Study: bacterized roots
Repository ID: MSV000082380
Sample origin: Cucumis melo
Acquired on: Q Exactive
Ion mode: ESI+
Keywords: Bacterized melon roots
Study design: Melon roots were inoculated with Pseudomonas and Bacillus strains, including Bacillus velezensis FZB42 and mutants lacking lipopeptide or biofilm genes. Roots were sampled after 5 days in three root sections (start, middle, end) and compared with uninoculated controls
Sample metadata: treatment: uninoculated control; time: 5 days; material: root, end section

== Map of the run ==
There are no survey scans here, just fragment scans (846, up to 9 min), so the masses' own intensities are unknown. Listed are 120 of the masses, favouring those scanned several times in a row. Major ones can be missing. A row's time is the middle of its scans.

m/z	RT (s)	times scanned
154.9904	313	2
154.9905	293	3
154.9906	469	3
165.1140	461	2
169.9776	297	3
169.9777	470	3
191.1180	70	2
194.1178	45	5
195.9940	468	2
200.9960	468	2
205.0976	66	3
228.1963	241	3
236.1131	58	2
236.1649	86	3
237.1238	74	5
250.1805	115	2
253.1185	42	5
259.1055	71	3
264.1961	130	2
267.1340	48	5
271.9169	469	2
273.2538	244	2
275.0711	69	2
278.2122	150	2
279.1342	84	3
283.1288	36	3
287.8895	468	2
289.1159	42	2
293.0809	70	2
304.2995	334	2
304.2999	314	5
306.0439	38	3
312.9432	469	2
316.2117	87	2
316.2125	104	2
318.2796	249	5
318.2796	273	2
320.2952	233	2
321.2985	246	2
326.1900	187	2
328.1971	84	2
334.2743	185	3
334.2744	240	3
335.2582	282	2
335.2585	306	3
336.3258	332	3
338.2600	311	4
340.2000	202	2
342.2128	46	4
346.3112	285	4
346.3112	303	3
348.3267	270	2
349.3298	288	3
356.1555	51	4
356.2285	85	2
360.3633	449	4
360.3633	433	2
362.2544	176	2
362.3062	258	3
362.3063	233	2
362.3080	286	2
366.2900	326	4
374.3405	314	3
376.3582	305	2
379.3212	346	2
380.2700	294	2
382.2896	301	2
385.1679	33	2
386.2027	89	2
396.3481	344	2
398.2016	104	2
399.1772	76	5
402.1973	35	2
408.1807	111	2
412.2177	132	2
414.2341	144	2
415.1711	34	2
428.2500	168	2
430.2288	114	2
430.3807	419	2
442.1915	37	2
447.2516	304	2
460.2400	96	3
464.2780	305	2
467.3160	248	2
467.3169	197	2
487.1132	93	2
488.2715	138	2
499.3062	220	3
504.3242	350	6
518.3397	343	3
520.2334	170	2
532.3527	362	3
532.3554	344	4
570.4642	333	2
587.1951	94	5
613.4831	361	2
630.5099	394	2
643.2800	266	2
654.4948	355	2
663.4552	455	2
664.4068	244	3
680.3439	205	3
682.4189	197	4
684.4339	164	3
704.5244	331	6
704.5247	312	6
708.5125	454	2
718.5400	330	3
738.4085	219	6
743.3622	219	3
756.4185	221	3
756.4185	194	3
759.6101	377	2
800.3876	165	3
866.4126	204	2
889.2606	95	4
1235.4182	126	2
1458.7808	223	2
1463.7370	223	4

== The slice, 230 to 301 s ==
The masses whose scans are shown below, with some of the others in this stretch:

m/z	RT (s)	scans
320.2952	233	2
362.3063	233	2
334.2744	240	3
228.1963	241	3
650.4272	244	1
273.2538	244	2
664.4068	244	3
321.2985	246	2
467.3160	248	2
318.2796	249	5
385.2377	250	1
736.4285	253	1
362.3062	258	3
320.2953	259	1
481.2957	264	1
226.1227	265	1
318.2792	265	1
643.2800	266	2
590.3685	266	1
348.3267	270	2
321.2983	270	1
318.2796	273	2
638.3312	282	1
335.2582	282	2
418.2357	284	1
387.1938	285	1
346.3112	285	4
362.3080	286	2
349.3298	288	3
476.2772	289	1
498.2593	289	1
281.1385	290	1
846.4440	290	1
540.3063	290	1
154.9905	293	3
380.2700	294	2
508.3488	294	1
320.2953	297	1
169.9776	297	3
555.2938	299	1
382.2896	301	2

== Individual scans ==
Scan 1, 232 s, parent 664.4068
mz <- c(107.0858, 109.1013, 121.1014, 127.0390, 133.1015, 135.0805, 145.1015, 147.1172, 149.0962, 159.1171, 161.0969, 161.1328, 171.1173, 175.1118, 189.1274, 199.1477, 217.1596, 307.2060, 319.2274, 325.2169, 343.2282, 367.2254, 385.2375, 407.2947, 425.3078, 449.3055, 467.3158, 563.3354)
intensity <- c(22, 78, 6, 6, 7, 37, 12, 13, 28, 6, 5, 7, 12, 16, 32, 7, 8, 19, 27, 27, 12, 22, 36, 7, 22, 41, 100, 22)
C36H58NO10+; most likely C36H54O10 as [M+NH4]+. No structure assigned. Estimated probability 0.91.
Ranked candidates for C36H54O10 [M+NH4]+: CC(C)=CC1CC(C)(O)C2C(CC3(C)C4CC=C5C(CC(OC6OC(CO)C(O)C(O)C6O)C(=O)C5(C)C)C4(C)C(=O)CC23C)O1 (in silico): 0.12; not listed: 0.88
Peaks: 563.3354 = C35H47O6+; 467.3158 = C30H43O4+; 407.2947 = C28H39O2+; 385.2375 = C24H33O4+; 343.2282 = C22H31O3+; 325.2169 = C22H29O2+; 319.2274 = C20H31O3+; 307.2060 = C22H27O+; 217.1596 = C15H21O+; 199.1477 = C15H19+; 189.1274 = C13H17O+; 175.1118 = C12H15O+; 171.1173 = C13H15+; 161.1328 = C12H17+; 161.0969 = C11H13O+; 159.1171 = C12H15+; 149.0962 = C10H13O+; 147.1172 = C11H15+; 145.1015 = C11H13+; 135.0805 = C9H11O+; 133.1015 = C10H13+; 127.0390 = C6H7O3+; 121.1014 = C9H13+; 109.1013 = C8H13+; 107.0858 = C8H11+

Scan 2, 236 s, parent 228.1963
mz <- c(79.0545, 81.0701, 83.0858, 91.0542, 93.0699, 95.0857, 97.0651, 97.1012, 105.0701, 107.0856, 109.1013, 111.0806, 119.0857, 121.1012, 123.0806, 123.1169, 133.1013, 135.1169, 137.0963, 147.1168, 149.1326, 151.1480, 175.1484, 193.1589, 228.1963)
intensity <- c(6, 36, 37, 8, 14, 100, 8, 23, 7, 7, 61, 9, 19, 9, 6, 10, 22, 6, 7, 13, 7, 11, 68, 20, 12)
The ion is C13H26NO2+. Estimated probability 1.00.
Peaks: 228.1963 = precursor; 193.1589 = C13H21O+ (H2O + NH3 lost); 175.1484 = C13H19+ (2 H2O + NH3 lost); 151.1480 = C11H19+ (C2H7NO2 lost); 149.1326 = C11H17+; 147.1168 = C11H15+; 135.1169 = C10H15+; 133.1013 = C10H13+; 123.1169 = C9H15+; 123.0806 = C8H11O+; 121.1012 = C9H13+; 119.0857 = C9H11+; 111.0806 = C7H11O+; 109.1013 = C8H13+; 107.0856 = C8H11+; 105.0701 = C8H9+; 97.1012 = C7H13+; 97.0651 = C6H9O+; 95.0857 = C7H11+; 93.0699 = C7H9+; 91.0542 = C7H7+; 83.0858 = C6H11+; 81.0701 = C6H9+; 79.0545 = C6H7+

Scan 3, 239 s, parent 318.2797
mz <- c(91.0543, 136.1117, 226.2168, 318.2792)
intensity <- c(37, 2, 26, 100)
C21H36NO+; most likely C21H36NO as [M]+. No structure assigned. Estimated probability 0.92.
Ranked candidates for C21H36NO [M]+: CC(=O)CCCCCCCCCC[N+](C)(C)Cc1ccccc1 (in silico): 0.23; not listed: 0.77
Peaks: 318.2792 = precursor; 226.2168 = C14H28NO+ (C7H8 lost); 136.1117 = C9H14N+; 91.0543 = C7H7+

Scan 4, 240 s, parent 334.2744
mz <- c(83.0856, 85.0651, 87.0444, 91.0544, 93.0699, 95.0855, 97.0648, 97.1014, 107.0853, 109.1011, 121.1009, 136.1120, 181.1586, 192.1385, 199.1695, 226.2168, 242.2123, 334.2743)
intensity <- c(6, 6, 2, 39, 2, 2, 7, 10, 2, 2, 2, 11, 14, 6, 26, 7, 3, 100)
The ion is C21H36NO2+. Estimated probability 1.00.
Peaks: 334.2743 = precursor; 242.2123 = C14H28NO2+ (C7H8 lost); 226.2168 = C14H28NO+; 199.1695 = C12H23O2+; 192.1385 = C12H18NO+; 181.1586 = C12H21O+; 136.1120 = C9H14N+; 121.1009 = C9H13+; 109.1011 = C8H13+; 107.0853 = C8H11+; 97.1014 = C7H13+; 97.0648 = C6H9O+; 95.0855 = C7H11+; 93.0699 = C7H9+; 91.0544 = C7H7+; 87.0444 = C4H7O2+; 85.0651 = C5H9O+; 83.0856 = C6H11+

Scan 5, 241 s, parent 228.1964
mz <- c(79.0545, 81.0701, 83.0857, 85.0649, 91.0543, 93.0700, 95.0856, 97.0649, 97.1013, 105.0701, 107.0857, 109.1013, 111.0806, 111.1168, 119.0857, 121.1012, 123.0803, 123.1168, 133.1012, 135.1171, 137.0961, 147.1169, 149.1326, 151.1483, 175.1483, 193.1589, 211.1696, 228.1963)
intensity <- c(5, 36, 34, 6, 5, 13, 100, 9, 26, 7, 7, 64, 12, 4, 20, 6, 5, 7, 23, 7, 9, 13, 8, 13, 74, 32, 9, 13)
The ion is C13H26NO2+. Estimated probability 1.00.
Peaks: 228.1963 = precursor; 211.1696 = C13H23O2+ (NH3 lost); 193.1589 = C13H21O+ (H2O + NH3 lost); 175.1483 = C13H19+ (2 H2O + NH3 lost); 151.1483 = C11H19+ (C2H7NO2 lost); 149.1326 = C11H17+; 147.1169 = C11H15+; 135.1171 = C10H15+; 133.1012 = C10H13+; 123.1168 = C9H15+; 123.0803 = C8H11O+; 121.1012 = C9H13+; 119.0857 = C9H11+; 111.1168 = C8H15+; 111.0806 = C7H11O+; 109.1013 = C8H13+; 107.0857 = C8H11+; 105.0701 = C8H9+; 97.1013 = C7H13+; 97.0649 = C6H9O+; 95.0856 = C7H11+; 93.0700 = C7H9+; 91.0543 = C7H7+; 85.0649 = C5H9O+; 83.0857 = C6H11+; 81.0701 = C6H9+; 79.0545 = C6H7+

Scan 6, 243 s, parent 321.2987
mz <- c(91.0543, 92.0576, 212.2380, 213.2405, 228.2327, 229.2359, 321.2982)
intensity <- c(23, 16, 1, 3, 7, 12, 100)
The ion is C21H38NO+. What was isolated is the M+1 isotope of that ion.

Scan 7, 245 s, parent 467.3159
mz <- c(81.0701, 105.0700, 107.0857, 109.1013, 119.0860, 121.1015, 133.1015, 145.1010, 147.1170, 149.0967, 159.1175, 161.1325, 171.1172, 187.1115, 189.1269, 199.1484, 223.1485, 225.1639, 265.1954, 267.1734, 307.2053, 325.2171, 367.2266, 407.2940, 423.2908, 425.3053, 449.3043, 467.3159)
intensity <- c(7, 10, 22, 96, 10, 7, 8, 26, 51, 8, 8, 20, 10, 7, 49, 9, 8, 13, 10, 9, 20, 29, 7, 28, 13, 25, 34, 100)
The ion is C30H43O4+. Estimated probability 1.00.
Peaks: 467.3159 = precursor; 449.3043 = C30H41O3+ (H2O lost); 425.3053 = C28H41O3+ (C2H2O lost); 423.2908 = C28H39O3+ (C2H4O lost); 407.2940 = C28H39O2+ (C2H4O2 lost); 367.2266 = C24H31O3+; 325.2171 = C22H29O2+; 307.2053 = C22H27O+; 265.1954 = C20H25+; 225.1639 = C17H21+; 223.1485 = C17H19+; 199.1484 = C15H19+; 189.1269 = C13H17O+; 187.1115 = C13H15O+; 171.1172 = C13H15+; 161.1325 = C12H17+; 159.1175 = C12H15+; 149.0967 = C10H13O+; 147.1170 = C11H15+; 145.1010 = C11H13+; 133.1015 = C10H13+; 121.1015 = C9H13+; 119.0860 = C9H11+; 109.1013 = C8H13+; 107.0857 = C8H11+; 105.0700 = C8H9+; 81.0701 = C6H9+

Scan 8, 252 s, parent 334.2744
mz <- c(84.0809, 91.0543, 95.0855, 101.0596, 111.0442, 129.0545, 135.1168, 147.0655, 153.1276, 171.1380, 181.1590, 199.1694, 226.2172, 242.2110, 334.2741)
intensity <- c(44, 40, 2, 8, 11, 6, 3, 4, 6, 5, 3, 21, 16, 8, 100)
C21H36NO2+; most likely C21H36NO2 as [M]+. No structure assigned. Estimated probability 0.85.
Peaks: 334.2741 = precursor; 242.2110 = C14H28NO2+ (C7H8 lost); 226.2172 = C14H28NO+; 199.1694 = C12H23O2+; 181.1590 = C12H21O+; 171.1380 = C10H19O2+; 153.1276 = C10H17O+; 135.1168 = C10H15+; 111.0442 = C6H7O2+; 101.0596 = C5H9O2+; 95.0855 = C7H11+; 91.0543 = C7H7+; 84.0809 = C5H10N+

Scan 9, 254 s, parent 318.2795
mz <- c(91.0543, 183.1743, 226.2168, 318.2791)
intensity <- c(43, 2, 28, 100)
The ion is C21H36NO+. Estimated probability 1.00.
Peaks: 318.2791 = precursor; 226.2168 = C14H28NO+ (C7H8 lost); 183.1743 = C12H23O+; 91.0543 = C7H7+

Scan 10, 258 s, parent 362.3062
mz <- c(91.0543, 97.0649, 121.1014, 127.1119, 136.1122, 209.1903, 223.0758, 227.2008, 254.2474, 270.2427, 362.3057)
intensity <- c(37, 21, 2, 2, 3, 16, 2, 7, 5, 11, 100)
The ion is C23H40NO2+. Estimated probability 1.00.
Peaks: 362.3057 = precursor; 270.2427 = C16H32NO2+ (C7H8 lost); 254.2474 = C16H32NO+; 227.2008 = C14H27O2+; 209.1903 = C14H25O+; 136.1122 = C9H14N+; 127.1119 = C8H15O+; 121.1014 = C9H13+; 97.0649 = C6H9O+; 91.0543 = C7H7+

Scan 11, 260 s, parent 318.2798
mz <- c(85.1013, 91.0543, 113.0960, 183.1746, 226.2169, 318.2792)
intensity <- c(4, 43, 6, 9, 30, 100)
The ion is C21H36NO+. Estimated probability 1.00.
Peaks: 318.2792 = precursor; 226.2169 = C14H28NO+ (C7H8 lost); 183.1746 = C12H23O+; 113.0960 = C7H13O+; 91.0543 = C7H7+; 85.1013 = C6H13+

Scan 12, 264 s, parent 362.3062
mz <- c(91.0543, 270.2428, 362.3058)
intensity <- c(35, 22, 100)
The ion is C23H40NO2+. Estimated probability 0.99.
Peaks: 362.3058 = precursor; 270.2428 = C16H32NO2+ (C7H8 lost); 91.0543 = C7H7+

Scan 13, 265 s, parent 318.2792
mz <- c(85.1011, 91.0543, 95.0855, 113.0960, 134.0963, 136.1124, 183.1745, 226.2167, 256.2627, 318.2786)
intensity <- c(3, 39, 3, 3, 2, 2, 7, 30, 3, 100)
The ion is C21H36NO+. Estimated probability 1.00.
Peaks: 318.2786 = precursor; 226.2167 = C14H28NO+ (C7H8 lost); 183.1745 = C12H23O+; 136.1124 = C9H14N+; 134.0963 = C9H12N+; 113.0960 = C7H13O+; 95.0855 = C7H11+; 91.0543 = C7H7+; 85.1011 = C6H13+

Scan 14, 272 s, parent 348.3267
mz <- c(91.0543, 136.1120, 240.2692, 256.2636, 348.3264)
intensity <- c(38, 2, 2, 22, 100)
The ion is C23H42NO+. Estimated probability 1.00.
Peaks: 348.3264 = precursor; 256.2636 = C16H34NO+ (C7H8 lost); 240.2692 = C16H34N+; 136.1120 = C9H14N+; 91.0543 = C7H7+

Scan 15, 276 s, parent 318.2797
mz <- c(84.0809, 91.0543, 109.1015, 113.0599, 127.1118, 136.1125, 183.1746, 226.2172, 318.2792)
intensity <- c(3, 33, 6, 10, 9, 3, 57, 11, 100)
The ion is C21H36NO+. Estimated probability 1.00.
Peaks: 318.2792 = precursor; 226.2172 = C14H28NO+ (C7H8 lost); 183.1746 = C12H23O+; 136.1125 = C9H14N+; 127.1118 = C8H15O+; 109.1015 = C8H13+; 91.0543 = C7H7+; 84.0809 = C5H10N+

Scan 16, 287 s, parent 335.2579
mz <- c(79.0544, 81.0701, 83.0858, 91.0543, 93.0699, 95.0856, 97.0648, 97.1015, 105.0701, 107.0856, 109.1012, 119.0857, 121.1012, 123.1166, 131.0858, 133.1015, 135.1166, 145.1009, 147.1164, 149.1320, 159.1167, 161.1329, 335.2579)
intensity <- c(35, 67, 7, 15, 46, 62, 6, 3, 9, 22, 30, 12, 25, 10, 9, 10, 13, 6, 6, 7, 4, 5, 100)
The ion is C21H35O3+. Estimated probability 1.00.
Peaks: 335.2579 = precursor; 161.1329 = C12H17+; 159.1167 = C12H15+; 149.1320 = C11H17+; 147.1164 = C11H15+; 145.1009 = C11H13+; 135.1166 = C10H15+; 133.1015 = C10H13+; 131.0858 = C10H11+; 123.1166 = C9H15+; 121.1012 = C9H13+; 119.0857 = C9H11+; 109.1012 = C8H13+; 107.0856 = C8H11+; 105.0701 = C8H9+; 97.1015 = C7H13+; 97.0648 = C6H9O+; 95.0856 = C7H11+; 93.0699 = C7H9+; 91.0543 = C7H7+; 83.0858 = C6H11+; 81.0701 = C6H9+; 79.0544 = C6H7+

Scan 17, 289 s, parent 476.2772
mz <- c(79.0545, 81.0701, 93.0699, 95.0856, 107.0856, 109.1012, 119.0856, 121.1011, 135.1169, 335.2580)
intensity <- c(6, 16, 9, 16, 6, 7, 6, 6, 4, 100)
Level 3: LPE 18:3 | C23H42NO7P | [M+H]+. Double-bond position and branching are not determined.
Peaks: 335.2580 = C21H35O3+; 135.1169 = C10H15+; 121.1011 = C9H13+; 119.0856 = C9H11+; 109.1012 = C8H13+; 107.0856 = C8H11+; 95.0856 = C7H11+; 93.0699 = C7H9+; 81.0701 = C6H9+; 79.0545 = C6H7+

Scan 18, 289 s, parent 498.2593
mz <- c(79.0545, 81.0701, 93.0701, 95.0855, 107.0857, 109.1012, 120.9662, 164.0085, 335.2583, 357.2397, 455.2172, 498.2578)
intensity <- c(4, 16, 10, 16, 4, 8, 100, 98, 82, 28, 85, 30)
Appears at about the same time as scan 17, and the two masses fit one molecule, C23H42NO7P, as [M+H]+ there and [M+Na]+ here. The ion is then C23H42NNaO7P+.
Peaks: 498.2578 = precursor; 455.2172 = C21H37NaO7P+ (C2H5N lost); 357.2397 = C21H34NaO3+; 335.2583 = C21H35O3+; 164.0085 = C2H8NNaO4P+; 109.1012 = C8H13+; 107.0857 = C8H11+; 95.0855 = C7H11+; 93.0701 = C7H9+; 81.0701 = C6H9+; 79.0545 = C6H7+

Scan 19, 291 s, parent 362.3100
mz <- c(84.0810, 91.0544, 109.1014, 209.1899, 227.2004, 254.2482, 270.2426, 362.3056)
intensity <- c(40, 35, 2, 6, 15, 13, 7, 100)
Small ions: 91.0544 C7H7+, 84.0810 C5H10N+.

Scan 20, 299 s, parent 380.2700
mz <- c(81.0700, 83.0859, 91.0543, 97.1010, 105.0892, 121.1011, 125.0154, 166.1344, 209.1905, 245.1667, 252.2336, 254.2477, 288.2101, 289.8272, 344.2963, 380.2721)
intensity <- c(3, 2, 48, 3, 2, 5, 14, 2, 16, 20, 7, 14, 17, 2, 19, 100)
Small ions: 121.1011 C9H13+, 97.1010 C7H13+, 91.0543 C7H7+, 81.0700 C6H9+.

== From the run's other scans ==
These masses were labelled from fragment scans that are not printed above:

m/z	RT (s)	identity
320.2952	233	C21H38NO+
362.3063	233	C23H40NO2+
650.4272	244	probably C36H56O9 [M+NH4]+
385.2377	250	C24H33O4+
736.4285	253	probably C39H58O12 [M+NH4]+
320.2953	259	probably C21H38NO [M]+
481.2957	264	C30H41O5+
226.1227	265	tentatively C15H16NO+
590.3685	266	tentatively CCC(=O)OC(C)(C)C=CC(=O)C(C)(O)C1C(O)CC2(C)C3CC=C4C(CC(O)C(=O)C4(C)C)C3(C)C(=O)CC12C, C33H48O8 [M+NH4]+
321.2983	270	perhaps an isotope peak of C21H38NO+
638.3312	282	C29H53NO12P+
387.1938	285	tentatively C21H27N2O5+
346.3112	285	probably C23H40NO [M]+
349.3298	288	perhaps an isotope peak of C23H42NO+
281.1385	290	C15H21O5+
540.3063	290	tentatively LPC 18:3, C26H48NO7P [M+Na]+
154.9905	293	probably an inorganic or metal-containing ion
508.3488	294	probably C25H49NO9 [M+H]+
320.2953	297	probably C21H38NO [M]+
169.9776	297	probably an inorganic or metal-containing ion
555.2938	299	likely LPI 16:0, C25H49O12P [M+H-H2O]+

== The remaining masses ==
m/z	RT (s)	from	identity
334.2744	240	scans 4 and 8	probably C21H36NO2 [M]+
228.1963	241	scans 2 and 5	C13H26NO2+
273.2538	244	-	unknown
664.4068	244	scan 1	probably C36H54O10 [M+NH4]+
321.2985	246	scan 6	perhaps an isotope peak of C21H38NO+
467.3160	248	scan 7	C30H43O4+
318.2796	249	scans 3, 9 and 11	probably C21H36NO [M]+
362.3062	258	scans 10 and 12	C23H40NO2+
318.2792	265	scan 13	C21H36NO+
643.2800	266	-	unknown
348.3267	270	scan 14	C23H42NO+
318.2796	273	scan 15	C21H36NO+
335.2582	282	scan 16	C21H35O3+
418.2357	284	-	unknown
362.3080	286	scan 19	unknown
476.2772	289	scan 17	LPE 18:3, C23H42NO7P [M+H]+
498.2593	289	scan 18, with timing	probably [M+Na]+ of the molecule that gives 476.2772 (LPE 18:3)
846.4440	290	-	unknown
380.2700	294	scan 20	unknown
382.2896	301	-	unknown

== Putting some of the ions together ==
- At 289 s, 2 masses probably come from one molecule, LPE 18:3 (C23H42NO7P): 476.2772 [M+H]+ and 498.2593 [M+Na]+.